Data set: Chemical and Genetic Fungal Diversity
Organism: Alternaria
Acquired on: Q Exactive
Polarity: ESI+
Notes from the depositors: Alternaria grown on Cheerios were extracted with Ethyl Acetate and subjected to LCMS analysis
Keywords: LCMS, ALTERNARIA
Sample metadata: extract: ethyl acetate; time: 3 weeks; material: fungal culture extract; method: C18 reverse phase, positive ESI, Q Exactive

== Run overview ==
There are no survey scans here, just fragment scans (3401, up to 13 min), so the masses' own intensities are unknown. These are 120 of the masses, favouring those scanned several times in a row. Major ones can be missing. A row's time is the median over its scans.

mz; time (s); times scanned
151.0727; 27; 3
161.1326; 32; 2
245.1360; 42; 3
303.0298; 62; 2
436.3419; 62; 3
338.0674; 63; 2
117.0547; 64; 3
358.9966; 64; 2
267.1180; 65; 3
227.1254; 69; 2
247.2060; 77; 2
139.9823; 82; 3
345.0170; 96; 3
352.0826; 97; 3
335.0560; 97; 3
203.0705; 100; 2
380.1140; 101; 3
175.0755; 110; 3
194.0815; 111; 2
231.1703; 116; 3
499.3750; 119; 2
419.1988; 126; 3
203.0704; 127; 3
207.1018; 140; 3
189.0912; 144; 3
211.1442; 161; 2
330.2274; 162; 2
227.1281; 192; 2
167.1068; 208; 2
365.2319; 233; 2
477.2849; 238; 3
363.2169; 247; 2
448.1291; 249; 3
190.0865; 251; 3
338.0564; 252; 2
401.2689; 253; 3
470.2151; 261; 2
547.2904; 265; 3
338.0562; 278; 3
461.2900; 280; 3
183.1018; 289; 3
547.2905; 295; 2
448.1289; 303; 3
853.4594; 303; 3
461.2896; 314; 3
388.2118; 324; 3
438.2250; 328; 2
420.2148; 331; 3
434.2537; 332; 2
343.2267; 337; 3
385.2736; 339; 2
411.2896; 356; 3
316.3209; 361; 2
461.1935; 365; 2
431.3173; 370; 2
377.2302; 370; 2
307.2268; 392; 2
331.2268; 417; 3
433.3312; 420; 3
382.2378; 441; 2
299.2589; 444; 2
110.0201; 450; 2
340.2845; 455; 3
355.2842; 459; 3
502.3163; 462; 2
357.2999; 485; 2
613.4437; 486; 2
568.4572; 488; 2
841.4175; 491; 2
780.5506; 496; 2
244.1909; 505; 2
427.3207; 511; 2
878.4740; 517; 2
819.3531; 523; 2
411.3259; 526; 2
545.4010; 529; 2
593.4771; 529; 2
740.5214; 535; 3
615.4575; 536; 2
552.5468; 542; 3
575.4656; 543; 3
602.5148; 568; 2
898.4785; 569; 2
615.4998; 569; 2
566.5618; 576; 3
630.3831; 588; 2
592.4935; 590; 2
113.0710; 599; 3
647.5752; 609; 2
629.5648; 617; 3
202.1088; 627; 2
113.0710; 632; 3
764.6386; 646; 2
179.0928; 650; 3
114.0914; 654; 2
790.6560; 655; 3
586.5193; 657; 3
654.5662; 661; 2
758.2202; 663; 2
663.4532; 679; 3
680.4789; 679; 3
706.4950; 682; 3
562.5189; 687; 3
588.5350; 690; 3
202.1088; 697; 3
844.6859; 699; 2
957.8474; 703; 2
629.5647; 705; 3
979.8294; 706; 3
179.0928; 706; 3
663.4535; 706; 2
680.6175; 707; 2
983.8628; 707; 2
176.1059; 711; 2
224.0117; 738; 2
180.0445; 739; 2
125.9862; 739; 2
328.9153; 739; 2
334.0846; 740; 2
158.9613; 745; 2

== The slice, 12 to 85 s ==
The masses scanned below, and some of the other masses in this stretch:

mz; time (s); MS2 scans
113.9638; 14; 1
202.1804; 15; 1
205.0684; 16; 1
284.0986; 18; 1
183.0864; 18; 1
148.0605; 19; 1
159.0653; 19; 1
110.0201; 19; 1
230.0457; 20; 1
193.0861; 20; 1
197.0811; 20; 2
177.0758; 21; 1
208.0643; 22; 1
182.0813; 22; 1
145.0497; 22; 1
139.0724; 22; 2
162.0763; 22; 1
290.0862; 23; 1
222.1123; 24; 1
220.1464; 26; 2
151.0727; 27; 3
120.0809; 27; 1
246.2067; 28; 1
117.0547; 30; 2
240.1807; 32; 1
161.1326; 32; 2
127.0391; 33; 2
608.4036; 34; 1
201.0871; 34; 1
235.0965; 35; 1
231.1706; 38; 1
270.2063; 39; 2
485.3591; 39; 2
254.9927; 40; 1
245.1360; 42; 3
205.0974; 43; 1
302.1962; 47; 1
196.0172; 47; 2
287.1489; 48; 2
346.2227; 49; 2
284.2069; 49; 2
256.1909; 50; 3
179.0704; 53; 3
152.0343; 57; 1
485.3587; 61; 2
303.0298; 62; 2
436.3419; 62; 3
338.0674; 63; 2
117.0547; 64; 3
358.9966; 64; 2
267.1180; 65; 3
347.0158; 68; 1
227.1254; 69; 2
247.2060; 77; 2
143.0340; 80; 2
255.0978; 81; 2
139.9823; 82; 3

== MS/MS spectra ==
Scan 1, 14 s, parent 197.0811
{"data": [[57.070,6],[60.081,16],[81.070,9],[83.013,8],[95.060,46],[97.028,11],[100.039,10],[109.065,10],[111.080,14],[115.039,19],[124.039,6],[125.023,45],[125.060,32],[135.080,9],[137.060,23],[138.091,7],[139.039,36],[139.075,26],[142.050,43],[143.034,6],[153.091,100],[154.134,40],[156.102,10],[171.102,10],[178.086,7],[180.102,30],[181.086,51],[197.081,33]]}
The ion is C10H13O4+.
Peak formulas, by exact mass: 57.070: C4H9+ (C6H4O4 lost); 81.070: C6H9+ (C4H4O4 lost); 83.013: C4H3O2+ (C6H10O2 lost); 97.028: C5H5O2+ (C5H8O2 lost); 109.065: C7H9O+ (C3H4O3 lost); 111.080: C7H11O+ (C3H2O3 lost); 115.039: C5H7O3+ (C5H6O lost); 125.023: C6H5O3+ (C4H8O lost); 125.060: C7H9O2+ (C3H4O2 lost); 135.080: C9H11O+ (CH2O3 lost); 137.060: C8H9O2+ (C2H4O2 lost); 139.039: C7H7O3+ (C3H6O lost); 139.075: C8H11O2+ (C2H2O2 lost); 143.034: C6H7O4+ (C4H6 lost); 153.091: C9H13O2+ (CO2 lost); 197.081: C10H13O4+ (precursor)

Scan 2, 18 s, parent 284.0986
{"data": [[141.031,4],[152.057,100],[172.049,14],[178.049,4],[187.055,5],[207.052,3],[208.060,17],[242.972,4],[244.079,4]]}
Likely formula C10H13N5O5 ([M+H]+, ion C10H14N5O5+).
Structure candidates for C10H13N5O5 [M+H]+, most likely first: Crotonoside, Nc1nc(O)nc2c1ncn2C1OC(CO)C(O)C1O: 10%; not listed: 90%
Peak formulas, by exact mass: 152.057: C5H6N5O+ (C5H8O4 lost)

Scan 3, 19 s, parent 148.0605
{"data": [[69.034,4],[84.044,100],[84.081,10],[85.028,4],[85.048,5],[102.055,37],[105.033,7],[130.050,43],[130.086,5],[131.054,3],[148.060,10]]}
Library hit: glutamic acid; C5H9NO4; [M+H]+; NC(CCC(=O)O)C(=O)O. (Organic acids and derivatives > Carboxylic acids and derivatives).
Peak formulas, by exact mass: 84.044: C4H6NO+ (CH2O2 + H2O lost); 85.028: C4H5O2+ (CH5NO2 lost); 102.055: C4H8NO2+ (CH2O2 lost); 130.050: C5H8NO3+ (H2O lost); 148.060: C5H10NO4+ (precursor)

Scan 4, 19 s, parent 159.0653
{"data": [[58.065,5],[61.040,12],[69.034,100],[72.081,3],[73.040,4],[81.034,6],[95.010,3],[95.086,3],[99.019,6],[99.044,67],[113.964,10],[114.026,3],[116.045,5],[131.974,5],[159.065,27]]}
The ion is C7H11O4+.
Peak formulas, by exact mass: 69.034: C4H5O+ (C3H6O3 lost); 81.034: C5H5O+ (C2H6O3 lost); 99.044: C5H7O2+ (C2H4O2 lost); 159.065: C7H11O4+ (precursor)

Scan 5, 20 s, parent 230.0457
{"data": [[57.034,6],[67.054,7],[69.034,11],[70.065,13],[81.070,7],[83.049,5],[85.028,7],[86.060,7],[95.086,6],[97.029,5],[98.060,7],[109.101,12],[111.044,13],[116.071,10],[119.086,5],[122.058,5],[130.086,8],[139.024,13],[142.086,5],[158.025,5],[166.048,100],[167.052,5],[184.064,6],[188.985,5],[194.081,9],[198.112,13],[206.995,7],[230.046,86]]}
Likely formula C7H13NO4S ([M+Na]+, ion C7H13NNaO4S+). Class: Carboxylic acids and derivatives.
Structure candidates for C7H13NO4S [M+Na]+, most likely first: N-Acetylmethionine sulfoxide, CC(=O)NC(CCS(C)=O)C(=O)O: 29%; not listed: 71%
Peak formulas, by exact mass: 57.034: C3H5O+ (C4H8NNaO3S lost); 67.054: C5H7+ (C2H6NNaO4S lost); 69.034: C4H5O+ (C3H8NNaO3S lost); 70.065: C4H8N+ (C3H5NaO4S lost); 81.070: C6H9+ (CH4NNaO4S lost); 83.049: C5H7O+ (C2H6NNaO3S lost); 85.028: C4H5O2+ (C3H8NNaO2S lost); 86.060: C4H8NO+ (C3H5NaO3S lost); 95.086: C7H11+ (H2NNaO4S lost); 97.029: C5H5O2+; 98.060: C5H8NO+ (C2H5NaO3S lost); 111.044: C6H7O2+; 116.071: C5H10NO2+ (C2H3NaO2S lost); 122.058: C5H9NNaO+ (C2H4O3S lost); 130.086: C6H12NO2+ (CHNaO2S lost); 142.086: C7H12NO2+ (HNaO2S lost); 158.025: C4H9NNaO2S+ (C3H4O2 lost); 166.048: C6H9NNaO3+ (CH4OS lost); 230.046: C7H13NNaO4S+ (precursor)

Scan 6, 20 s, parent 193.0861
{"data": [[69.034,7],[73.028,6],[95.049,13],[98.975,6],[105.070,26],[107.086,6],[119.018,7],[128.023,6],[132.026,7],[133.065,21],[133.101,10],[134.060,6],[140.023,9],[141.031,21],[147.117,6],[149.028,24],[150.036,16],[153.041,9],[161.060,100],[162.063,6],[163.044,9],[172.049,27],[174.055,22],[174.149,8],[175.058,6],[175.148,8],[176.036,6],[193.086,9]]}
The ion is C11H13O3+.
Peak formulas, by exact mass: 69.034: C4H5O+ (C7H8O2 lost); 73.028: C3H5O2+ (C8H8O lost); 95.049: C6H7O+ (C5H6O2 lost); 105.070: C8H9+ (C3H4O3 lost); 107.086: C8H11+ (C3H2O3 lost); 133.065: C9H9O+ (C2H4O2 lost); 161.060: C10H9O2+ (CH4O lost); 193.086: C11H13O3+ (precursor)

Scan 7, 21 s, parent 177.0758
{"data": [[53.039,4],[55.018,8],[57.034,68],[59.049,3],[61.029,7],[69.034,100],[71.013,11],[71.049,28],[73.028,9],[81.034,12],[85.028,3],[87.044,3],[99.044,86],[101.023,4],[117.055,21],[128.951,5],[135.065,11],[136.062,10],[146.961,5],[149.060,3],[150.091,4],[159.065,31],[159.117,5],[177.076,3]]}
The ion is C7H13O5+.
Peak formulas, by exact mass: 55.018: C3H3O+ (C4H10O4 lost); 57.034: C3H5O+ (C4H8O4 lost); 61.029: C2H5O2+ (C5H8O3 lost); 69.034: C4H5O+ (C3H8O4 lost); 71.013: C3H3O2+ (C4H10O3 lost); 71.049: C4H7O+ (C3H6O4 lost); 73.028: C3H5O2+ (C4H8O3 lost); 81.034: C5H5O+; 99.044: C5H7O2+ (C2H6O3 lost); 117.055: C5H9O3+ (C2H4O2 lost); 135.065: C5H11O4+ (C2H2O lost); 159.065: C7H11O4+ (H2O lost); 177.076: C7H13O5+ (precursor)

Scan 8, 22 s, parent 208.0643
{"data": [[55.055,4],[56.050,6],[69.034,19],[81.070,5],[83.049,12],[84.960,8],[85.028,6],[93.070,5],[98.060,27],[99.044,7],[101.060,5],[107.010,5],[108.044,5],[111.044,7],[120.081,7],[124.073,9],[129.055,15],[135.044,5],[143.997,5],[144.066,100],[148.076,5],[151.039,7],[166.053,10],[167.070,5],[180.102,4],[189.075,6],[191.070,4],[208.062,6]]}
Appears at about the same time as scan 5, and together they fit one molecule, C7H13NO4S, as [M+Na]+ there and [M+H]+ here. That would make the ion C7H14NO4S+.
Structure candidates for C7H13NO4S [M+H]+, most likely first: N-Acetylmethionine sulfoxide, CC(=O)NC(CCS(C)=O)C(=O)O: 46%; not listed: 54%
Peak formulas, by exact mass: 55.055: C4H7+ (C3H7NO4S lost); 56.050: C3H6N+ (C4H8O4S lost); 69.034: C4H5O+ (C3H9NO3S lost); 81.070: C6H9+ (CH5NO4S lost); 83.049: C5H7O+ (C2H7NO3S lost); 85.028: C4H5O2+ (C3H9NO2S lost); 93.070: C7H9+; 98.060: C5H8NO+ (C2H6O3S lost); 99.044: C5H7O2+ (C2H7NO2S lost); 101.060: C5H9O2+ (C2H5NO2S lost); 108.044: C6H6NO+; 111.044: C6H7O2+; 129.055: C6H9O3+ (CH5NOS lost); 144.066: C6H10NO3+ (CH4OS lost); 166.053: C5H12NO3S+ (C2H2O lost); 208.062: C7H14NO4S+ (precursor)

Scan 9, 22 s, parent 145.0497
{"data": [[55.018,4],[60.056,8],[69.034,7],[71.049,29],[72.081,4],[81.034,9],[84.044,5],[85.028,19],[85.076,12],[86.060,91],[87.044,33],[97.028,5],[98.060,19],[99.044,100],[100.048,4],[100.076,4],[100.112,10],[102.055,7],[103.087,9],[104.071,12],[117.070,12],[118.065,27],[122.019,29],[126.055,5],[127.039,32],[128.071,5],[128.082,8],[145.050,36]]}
The ion is C6H9O4+.
Peak formulas, by exact mass: 55.018: C3H3O+ (C3H6O3 lost); 69.034: C4H5O+ (C2H4O3 lost); 71.049: C4H7O+ (C2H2O3 lost); 81.034: C5H5O+ (CH2O2 + H2O lost); 85.028: C4H5O2+ (C2H4O2 lost); 87.044: C4H7O2+ (C2H2O2 lost); 97.028: C5H5O2+ (CH4O2 lost); 99.044: C5H7O2+ (CH2O2 lost); 127.039: C6H7O3+ (H2O lost); 145.050: C6H9O4+ (precursor)

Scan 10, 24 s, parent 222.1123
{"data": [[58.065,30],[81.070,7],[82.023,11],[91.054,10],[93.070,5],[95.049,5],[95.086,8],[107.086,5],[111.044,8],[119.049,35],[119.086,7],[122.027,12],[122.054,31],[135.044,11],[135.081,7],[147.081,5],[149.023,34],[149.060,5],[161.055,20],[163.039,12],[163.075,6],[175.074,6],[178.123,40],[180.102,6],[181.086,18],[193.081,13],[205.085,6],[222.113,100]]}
The ion is C12H16NO3+.
Peak formulas, by exact mass: 58.065: C3H8N+ (C9H8O3 lost); 81.070: C6H9+ (C6H7NO3 lost); 91.054: C7H7+ (C5H9NO3 lost); 93.070: C7H9+ (C5H7NO3 lost); 95.049: C6H7O+ (C6H9NO2 lost); 95.086: C7H11+ (C5H5NO3 lost); 107.086: C8H11+ (C4H5NO3 lost); 111.044: C6H7O2+ (C6H9NO lost); 119.049: C8H7O+ (C4H9NO2 lost); 119.086: C9H11+ (C3H5NO3 lost); 135.044: C8H7O2+ (C4H9NO lost); 135.081: C9H11O+ (C3H5NO2 lost); 147.081: C10H11O+ (C2H5NO2 lost); 149.023: C8H5O3+ (C4H11N lost); 149.060: C9H9O2+ (C3H7NO lost); 163.039: C9H7O3+ (C3H9N lost); 163.075: C10H11O2+ (C2H5NO lost); 178.123: C11H16NO+ (CO2 lost); 180.102: C10H14NO2+ (C2H2O lost); 181.086: C10H13O3+ (C2H3N lost); 222.113: C12H16NO3+ (precursor)

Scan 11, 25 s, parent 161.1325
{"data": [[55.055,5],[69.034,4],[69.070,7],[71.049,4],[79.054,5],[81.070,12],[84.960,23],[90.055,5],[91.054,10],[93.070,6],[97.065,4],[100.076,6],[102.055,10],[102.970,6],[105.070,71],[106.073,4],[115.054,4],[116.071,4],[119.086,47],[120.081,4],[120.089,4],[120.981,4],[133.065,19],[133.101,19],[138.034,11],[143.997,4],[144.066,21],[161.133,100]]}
The ion is C12H17+.
Peak formulas, by exact mass: 55.055: C4H7+ (C8H10 lost); 69.070: C5H9+ (C7H8 lost); 79.054: C6H7+ (C6H10 lost); 81.070: C6H9+ (C6H8 lost); 91.054: C7H7+ (C5H10 lost); 93.070: C7H9+ (C5H8 lost); 105.070: C8H9+ (C4H8 lost); 119.086: C9H11+ (C3H6 lost); 133.101: C10H13+ (C2H4 lost); 161.133: C12H17+ (precursor)

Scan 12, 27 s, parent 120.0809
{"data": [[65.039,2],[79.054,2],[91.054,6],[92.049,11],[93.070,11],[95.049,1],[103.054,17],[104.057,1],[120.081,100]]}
The ion is C8H10N+.
Peak formulas, by exact mass: 65.039: C5H5+ (C3H5N lost); 79.054: C6H7+ (C2H3N lost); 91.054: C7H7+ (CH3N lost); 92.049: C6H6N+ (C2H4 lost); 93.070: C7H9+ (HCN lost); 103.054: C8H7+ (NH3 lost); 120.081: C8H10N+ (precursor)

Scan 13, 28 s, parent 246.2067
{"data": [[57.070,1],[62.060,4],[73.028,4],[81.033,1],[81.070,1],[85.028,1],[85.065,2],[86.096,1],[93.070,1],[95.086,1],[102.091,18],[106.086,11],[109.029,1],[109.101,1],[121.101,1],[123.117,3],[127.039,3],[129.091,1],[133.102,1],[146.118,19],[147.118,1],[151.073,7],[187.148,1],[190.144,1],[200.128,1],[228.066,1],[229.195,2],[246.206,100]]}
The ion is C13H28NO3+.
Peak formulas, by exact mass: 57.070: C4H9+ (C9H19NO3 lost); 62.060: C2H8NO+ (C11H20O2 lost); 73.028: C3H5O2+ (C10H23NO lost); 81.033: C5H5O+; 81.070: C6H9+; 85.028: C4H5O2+; 85.065: C5H9O+ (C8H19NO2 lost); 86.096: C5H12N+ (C8H16O3 lost); 93.070: C7H9+; 95.086: C7H11+; 102.091: C5H12NO+ (C8H16O2 lost); 106.086: C4H12NO2+ (C9H16O lost); 109.101: C8H13+; 123.117: C9H15+; 129.091: C7H13O2+ (C6H15NO lost); 133.102: C10H13+; 146.118: C7H16NO2+ (C6H12O lost); 147.118: C11H15+; 190.144: C9H20NO3+ (C4H8 lost); 246.206: C13H28NO3+ (precursor)

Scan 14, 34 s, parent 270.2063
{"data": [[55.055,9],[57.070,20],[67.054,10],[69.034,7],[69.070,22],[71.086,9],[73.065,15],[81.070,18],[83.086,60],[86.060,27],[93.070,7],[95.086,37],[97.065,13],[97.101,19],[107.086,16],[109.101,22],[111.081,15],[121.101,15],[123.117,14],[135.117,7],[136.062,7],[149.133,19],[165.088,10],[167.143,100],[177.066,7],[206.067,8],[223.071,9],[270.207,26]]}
The ion is C15H28NO3+.
Peak formulas, by exact mass: 55.055: C4H7+; 57.070: C4H9+; 67.054: C5H7+; 69.034: C4H5O+; 69.070: C5H9+; 71.086: C5H11+ (C10H17NO3 lost); 73.065: C4H9O+ (C11H19NO2 lost); 81.070: C6H9+ (C9H19NO3 lost); 83.086: C6H11+ (C9H17NO3 lost); 86.060: C4H8NO+ (C11H20O2 lost); 93.070: C7H9+ (C8H19NO3 lost); 95.086: C7H11+ (C8H17NO3 lost); 97.065: C6H9O+ (C9H19NO2 lost); 97.101: C7H13+ (C8H15NO3 lost); 107.086: C8H11+ (C7H17NO3 lost); 109.101: C8H13+ (C7H15NO3 lost); 111.081: C7H11O+ (C8H17NO2 lost); 123.117: C9H15+ (C6H13NO3 lost); 135.117: C10H15+ (C5H13NO3 lost); 149.133: C11H17+ (C4H11NO3 lost); 167.143: C11H19O+ (C4H9NO2 lost); 270.207: C15H28NO3+ (precursor)

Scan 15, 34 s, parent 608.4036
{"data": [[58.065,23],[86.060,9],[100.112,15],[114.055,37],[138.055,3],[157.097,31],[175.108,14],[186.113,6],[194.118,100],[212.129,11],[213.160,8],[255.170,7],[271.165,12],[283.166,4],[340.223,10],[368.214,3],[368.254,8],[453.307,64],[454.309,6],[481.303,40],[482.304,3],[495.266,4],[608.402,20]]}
Likely formula C31H53N5O7 ([M+H]+, ion C31H54N5O7+). Class: Peptidomimetics.
Structure candidates for C31H53N5O7 [M+H]+, most likely first: CCC(C)C1NC(=O)C2CCCN2C(=O)C(C(C)CC)OC(=O)CCNC(=O)C(C)N(C)C(=O)C(C(C)CC)N(C)C1=O: 7%; CCC(C)C1N=C(O)C2CCCN2C(=O)C(CC(C)C)OC(=O)CCN=C(O)C(C)N(C)C(=O)C(C(C)CC)N(C)C1=O: 6%; not listed: 87%
Peak formulas, by exact mass: 58.065: C3H8N+; 86.060: C4H8NO+; 100.112: C6H14N+; 114.055: C5H8NO2+; 157.097: C7H13N2O2+; 175.108: C7H15N2O3+; 186.113: C9H16NO3+; 194.118: C11H16NO2+; 212.129: C11H18NO3+; 213.160: C11H21N2O2+; 255.170: C13H23N2O3+; 271.165: C13H23N2O4+; 340.223: C17H30N3O4+; 368.254: C19H34N3O4+; 453.307: C23H41N4O5+ (C8H13NO2 lost); 481.303: C24H41N4O6+ (C7H13NO lost); 608.402: C31H54N5O7+ (precursor)

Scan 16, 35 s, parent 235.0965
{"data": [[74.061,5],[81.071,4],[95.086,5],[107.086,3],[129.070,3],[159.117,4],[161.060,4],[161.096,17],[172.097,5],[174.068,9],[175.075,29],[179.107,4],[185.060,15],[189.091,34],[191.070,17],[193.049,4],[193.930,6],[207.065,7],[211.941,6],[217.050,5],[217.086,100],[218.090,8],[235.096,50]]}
Likely formula C13H14O4 ([M+H]+, ion C13H15O4+).
Peak formulas, by exact mass: 81.071: C6H9+ (C7H6O4 lost); 95.086: C7H11+ (C6H4O4 lost); 161.060: C10H9O2+ (C3H6O2 lost); 161.096: C11H13O+ (C2H2O3 lost); 175.075: C11H11O2+ (C2H4O2 lost); 179.107: C11H15O2+ (C2O2 lost); 185.060: C12H9O2+; 189.091: C12H13O2+ (CH2O2 lost); 191.070: C11H11O3+ (C2H4O lost); 193.049: C10H9O4+ (C3H6 lost); 207.065: C11H11O4+ (C2H4 lost); 217.086: C13H13O3+ (H2O lost); 235.096: C13H15O4+ (precursor)

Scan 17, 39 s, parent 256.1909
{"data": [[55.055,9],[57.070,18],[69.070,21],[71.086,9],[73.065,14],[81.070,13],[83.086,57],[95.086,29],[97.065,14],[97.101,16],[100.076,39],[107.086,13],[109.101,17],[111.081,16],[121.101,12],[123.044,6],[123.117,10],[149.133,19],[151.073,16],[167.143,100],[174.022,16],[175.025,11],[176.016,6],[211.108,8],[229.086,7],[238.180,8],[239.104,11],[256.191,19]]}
The ion is C14H26NO3+.
Peak formulas, by exact mass: 55.055: C4H7+; 57.070: C4H9+ (C10H17NO3 lost); 69.070: C5H9+ (C9H17NO3 lost); 71.086: C5H11+ (C9H15NO3 lost); 73.065: C4H9O+ (C10H17NO2 lost); 81.070: C6H9+ (C8H17NO3 lost); 83.086: C6H11+ (C8H15NO3 lost); 95.086: C7H11+ (C7H15NO3 lost); 97.065: C6H9O+ (C8H17NO2 lost); 97.101: C7H13+ (C7H13NO3 lost); 100.076: C5H10NO+ (C9H16O2 lost); 107.086: C8H11+ (C6H15NO3 lost); 109.101: C8H13+ (C6H13NO3 lost); 111.081: C7H11O+ (C7H15NO2 lost); 123.044: C7H7O2+; 123.117: C9H15+ (C5H11NO3 lost); 149.133: C11H17+ (C3H9NO3 lost); 167.143: C11H19O+ (C3H7NO2 lost); 238.180: C14H24NO2+ (H2O lost); 256.191: C14H26NO3+ (precursor)

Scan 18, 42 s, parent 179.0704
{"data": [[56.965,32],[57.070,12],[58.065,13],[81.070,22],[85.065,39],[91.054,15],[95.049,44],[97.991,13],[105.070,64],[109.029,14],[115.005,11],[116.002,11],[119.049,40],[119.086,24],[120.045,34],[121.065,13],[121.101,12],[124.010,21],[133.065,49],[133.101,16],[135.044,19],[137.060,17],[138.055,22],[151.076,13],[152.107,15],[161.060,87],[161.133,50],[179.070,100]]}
The ion is C10H11O3+.
Structure candidates for C10H10O3 [M+H]+, most likely first: Coniferyl aldehyde, COc1cc(C=CC=O)ccc1O: 7%; 3-(2-hydroxy-3-methoxyphenyl)prop-2-enal, COc1cccc(C=CC=O)c1O: 5%; 3-(2-hydroxy-4-methoxyphenyl)prop-2-enal, COc1ccc(C=CC=O)c(O)c1: 4%; not listed: 84%
Peak formulas, by exact mass: 81.070: C6H9+ (C4H2O3 lost); 91.054: C7H7+ (C3H4O3 lost); 95.049: C6H7O+ (C4H4O2 lost); 105.070: C8H9+ (C2H2O3 lost); 109.029: C6H5O2+ (C4H6O lost); 119.049: C8H7O+ (C2H4O2 lost); 121.065: C8H9O+ (C2H2O2 lost); 133.065: C9H9O+ (CH2O2 lost); 135.044: C8H7O2+ (C2H4O lost); 137.060: C8H9O2+ (C2H2O lost); 151.076: C9H11O2+ (CO lost); 161.060: C10H9O2+ (H2O lost); 179.070: C10H11O3+ (precursor)

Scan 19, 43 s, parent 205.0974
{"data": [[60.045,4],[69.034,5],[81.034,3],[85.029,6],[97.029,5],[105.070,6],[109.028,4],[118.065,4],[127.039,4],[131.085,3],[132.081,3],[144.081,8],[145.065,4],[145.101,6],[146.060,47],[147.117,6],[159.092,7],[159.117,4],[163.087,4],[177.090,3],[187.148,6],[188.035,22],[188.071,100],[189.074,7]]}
Tentative: Tryptophan (C11H12N2O2, [M+H]+), NC(Cc1c[nH]c2ccccc12)C(=O)O, or a close isomer. The isomer O=C(O)CNCc1c[nH]c2ccccc12 fits about as well. Belongs to Indoles and derivatives.
Peak formulas, by exact mass: 118.065: C8H8N+ (C3H5NO2 lost); 132.081: C9H10N+ (C2H3NO2 lost); 144.081: C10H10N+ (CH3NO2 lost); 146.060: C9H8NO+ (C2H5NO lost); 159.092: C10H11N2+ (CH2O2 lost); 188.071: C11H10NO2+ (NH3 lost)

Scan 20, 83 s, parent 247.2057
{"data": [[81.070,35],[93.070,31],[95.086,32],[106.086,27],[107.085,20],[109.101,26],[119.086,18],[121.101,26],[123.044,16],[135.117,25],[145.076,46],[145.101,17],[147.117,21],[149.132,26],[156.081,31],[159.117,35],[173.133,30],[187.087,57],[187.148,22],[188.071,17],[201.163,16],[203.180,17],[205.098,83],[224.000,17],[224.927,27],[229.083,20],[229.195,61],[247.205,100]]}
The ion is C17H27O+.
Structure candidates for C17H26O [M+H]+, most likely first: Acetylcedrene, CC(=O)C1=C(C)C2CC3(C1)C(C)CCC3C2(C)C: 13%; C=C1CCC2OC23CCCC(C3)C2C1CC2(C)C: 9%; CC(=O)C1C=C(C)C23CCC(C)C(C2)C(C)(C)C13: 6%; not listed: 72%
Peak formulas, by exact mass: 81.070: C6H9+ (C11H18O lost); 93.070: C7H9+ (C10H18O lost); 95.086: C7H11+ (C10H16O lost); 107.085: C8H11+ (C9H16O lost); 109.101: C8H13+ (C9H14O lost); 119.086: C9H11+ (C8H16O lost); 135.117: C10H15+ (C7H12O lost); 145.101: C11H13+ (C6H14O lost); 147.117: C11H15+ (C6H12O lost); 149.132: C11H17+ (C6H10O lost); 159.117: C12H15+ (C5H12O lost); 173.133: C13H17+ (C4H10O lost); 187.148: C14H19+ (C3H8O lost); 201.163: C15H21+ (C2H6O lost); 203.180: C15H23+ (C2H4O lost); 229.195: C17H25+ (H2O lost); 247.205: C17H27O+ (precursor)

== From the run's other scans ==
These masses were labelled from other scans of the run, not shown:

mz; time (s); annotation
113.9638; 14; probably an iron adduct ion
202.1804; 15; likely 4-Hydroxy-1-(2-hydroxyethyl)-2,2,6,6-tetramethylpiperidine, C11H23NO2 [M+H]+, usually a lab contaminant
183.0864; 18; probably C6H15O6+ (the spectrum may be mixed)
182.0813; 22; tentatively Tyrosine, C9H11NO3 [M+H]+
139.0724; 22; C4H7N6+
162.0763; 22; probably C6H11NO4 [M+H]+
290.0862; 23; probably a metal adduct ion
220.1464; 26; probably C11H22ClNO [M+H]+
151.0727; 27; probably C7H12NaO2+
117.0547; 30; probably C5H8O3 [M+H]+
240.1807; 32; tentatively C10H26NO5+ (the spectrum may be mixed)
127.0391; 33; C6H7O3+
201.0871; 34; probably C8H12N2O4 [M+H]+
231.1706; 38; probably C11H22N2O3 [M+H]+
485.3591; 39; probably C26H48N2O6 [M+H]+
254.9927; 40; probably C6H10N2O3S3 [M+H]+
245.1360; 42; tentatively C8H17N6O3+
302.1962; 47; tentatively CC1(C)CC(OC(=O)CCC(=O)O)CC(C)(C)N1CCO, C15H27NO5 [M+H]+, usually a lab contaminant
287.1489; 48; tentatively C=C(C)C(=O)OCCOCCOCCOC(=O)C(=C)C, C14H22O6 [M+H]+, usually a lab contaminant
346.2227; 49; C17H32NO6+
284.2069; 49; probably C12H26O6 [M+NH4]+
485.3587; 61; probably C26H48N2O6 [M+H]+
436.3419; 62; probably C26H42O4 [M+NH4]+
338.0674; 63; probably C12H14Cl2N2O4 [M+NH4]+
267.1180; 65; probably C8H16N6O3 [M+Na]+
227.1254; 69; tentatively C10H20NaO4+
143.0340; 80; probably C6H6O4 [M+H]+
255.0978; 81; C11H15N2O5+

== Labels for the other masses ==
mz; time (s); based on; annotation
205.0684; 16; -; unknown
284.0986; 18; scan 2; probably C10H13N5O5 [M+H]+
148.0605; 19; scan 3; putatively glutamic acid, C5H9NO4 [M+H]+
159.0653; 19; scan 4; C7H11O4+
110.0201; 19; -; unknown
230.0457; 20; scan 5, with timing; probably [M+Na]+ of the molecule that gives 208.0643 (C7H13NO4S)
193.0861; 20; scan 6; C11H13O3+
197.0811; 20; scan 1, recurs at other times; C10H13O4+ (perhaps background, or a peak's tail)
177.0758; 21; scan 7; C7H13O5+
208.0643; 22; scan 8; probably C7H13NO4S [M+H]+
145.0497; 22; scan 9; C6H9O4+
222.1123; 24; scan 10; C12H16NO3+
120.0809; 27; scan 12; C8H10N+
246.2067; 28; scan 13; C13H28NO3+
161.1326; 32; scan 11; C12H17+
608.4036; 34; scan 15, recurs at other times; probably C31H53N5O7 [M+H]+ (perhaps background, or a peak's tail)
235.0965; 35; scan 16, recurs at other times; probably C13H14O4 [M+H]+ (perhaps background, or a peak's tail)
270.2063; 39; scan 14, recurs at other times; C15H28NO3+ (perhaps background, or a peak's tail)
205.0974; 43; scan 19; tentatively Tryptophan or an isomer, C11H12N2O2 [M+H]+
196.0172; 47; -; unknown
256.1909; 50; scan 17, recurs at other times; C14H26NO3+ (perhaps background, or a peak's tail)
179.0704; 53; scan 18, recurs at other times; C10H11O3+ (perhaps background, or a peak's tail)
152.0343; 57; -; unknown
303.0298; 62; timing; probably [M+H-H2O]+ of the molecule that gives 338.0674 (C12H14Cl2N2O4)
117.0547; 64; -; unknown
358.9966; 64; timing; probably [M+K]+ of the molecule that gives 338.0674 (C12H14Cl2N2O4)
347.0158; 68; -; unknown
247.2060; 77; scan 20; C17H27O+
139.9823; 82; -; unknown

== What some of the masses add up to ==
- At 22 s, 2 masses probably come from one molecule, C7H13NO4S: 208.0643 [M+H]+ and 230.0457 [M+Na]+.
- At 63 s, 3 masses probably come from one molecule, C12H14Cl2N2O4: 338.0674 [M+NH4]+, 358.9966 [M+K]+ and 303.0298 [M+H-H2O]+.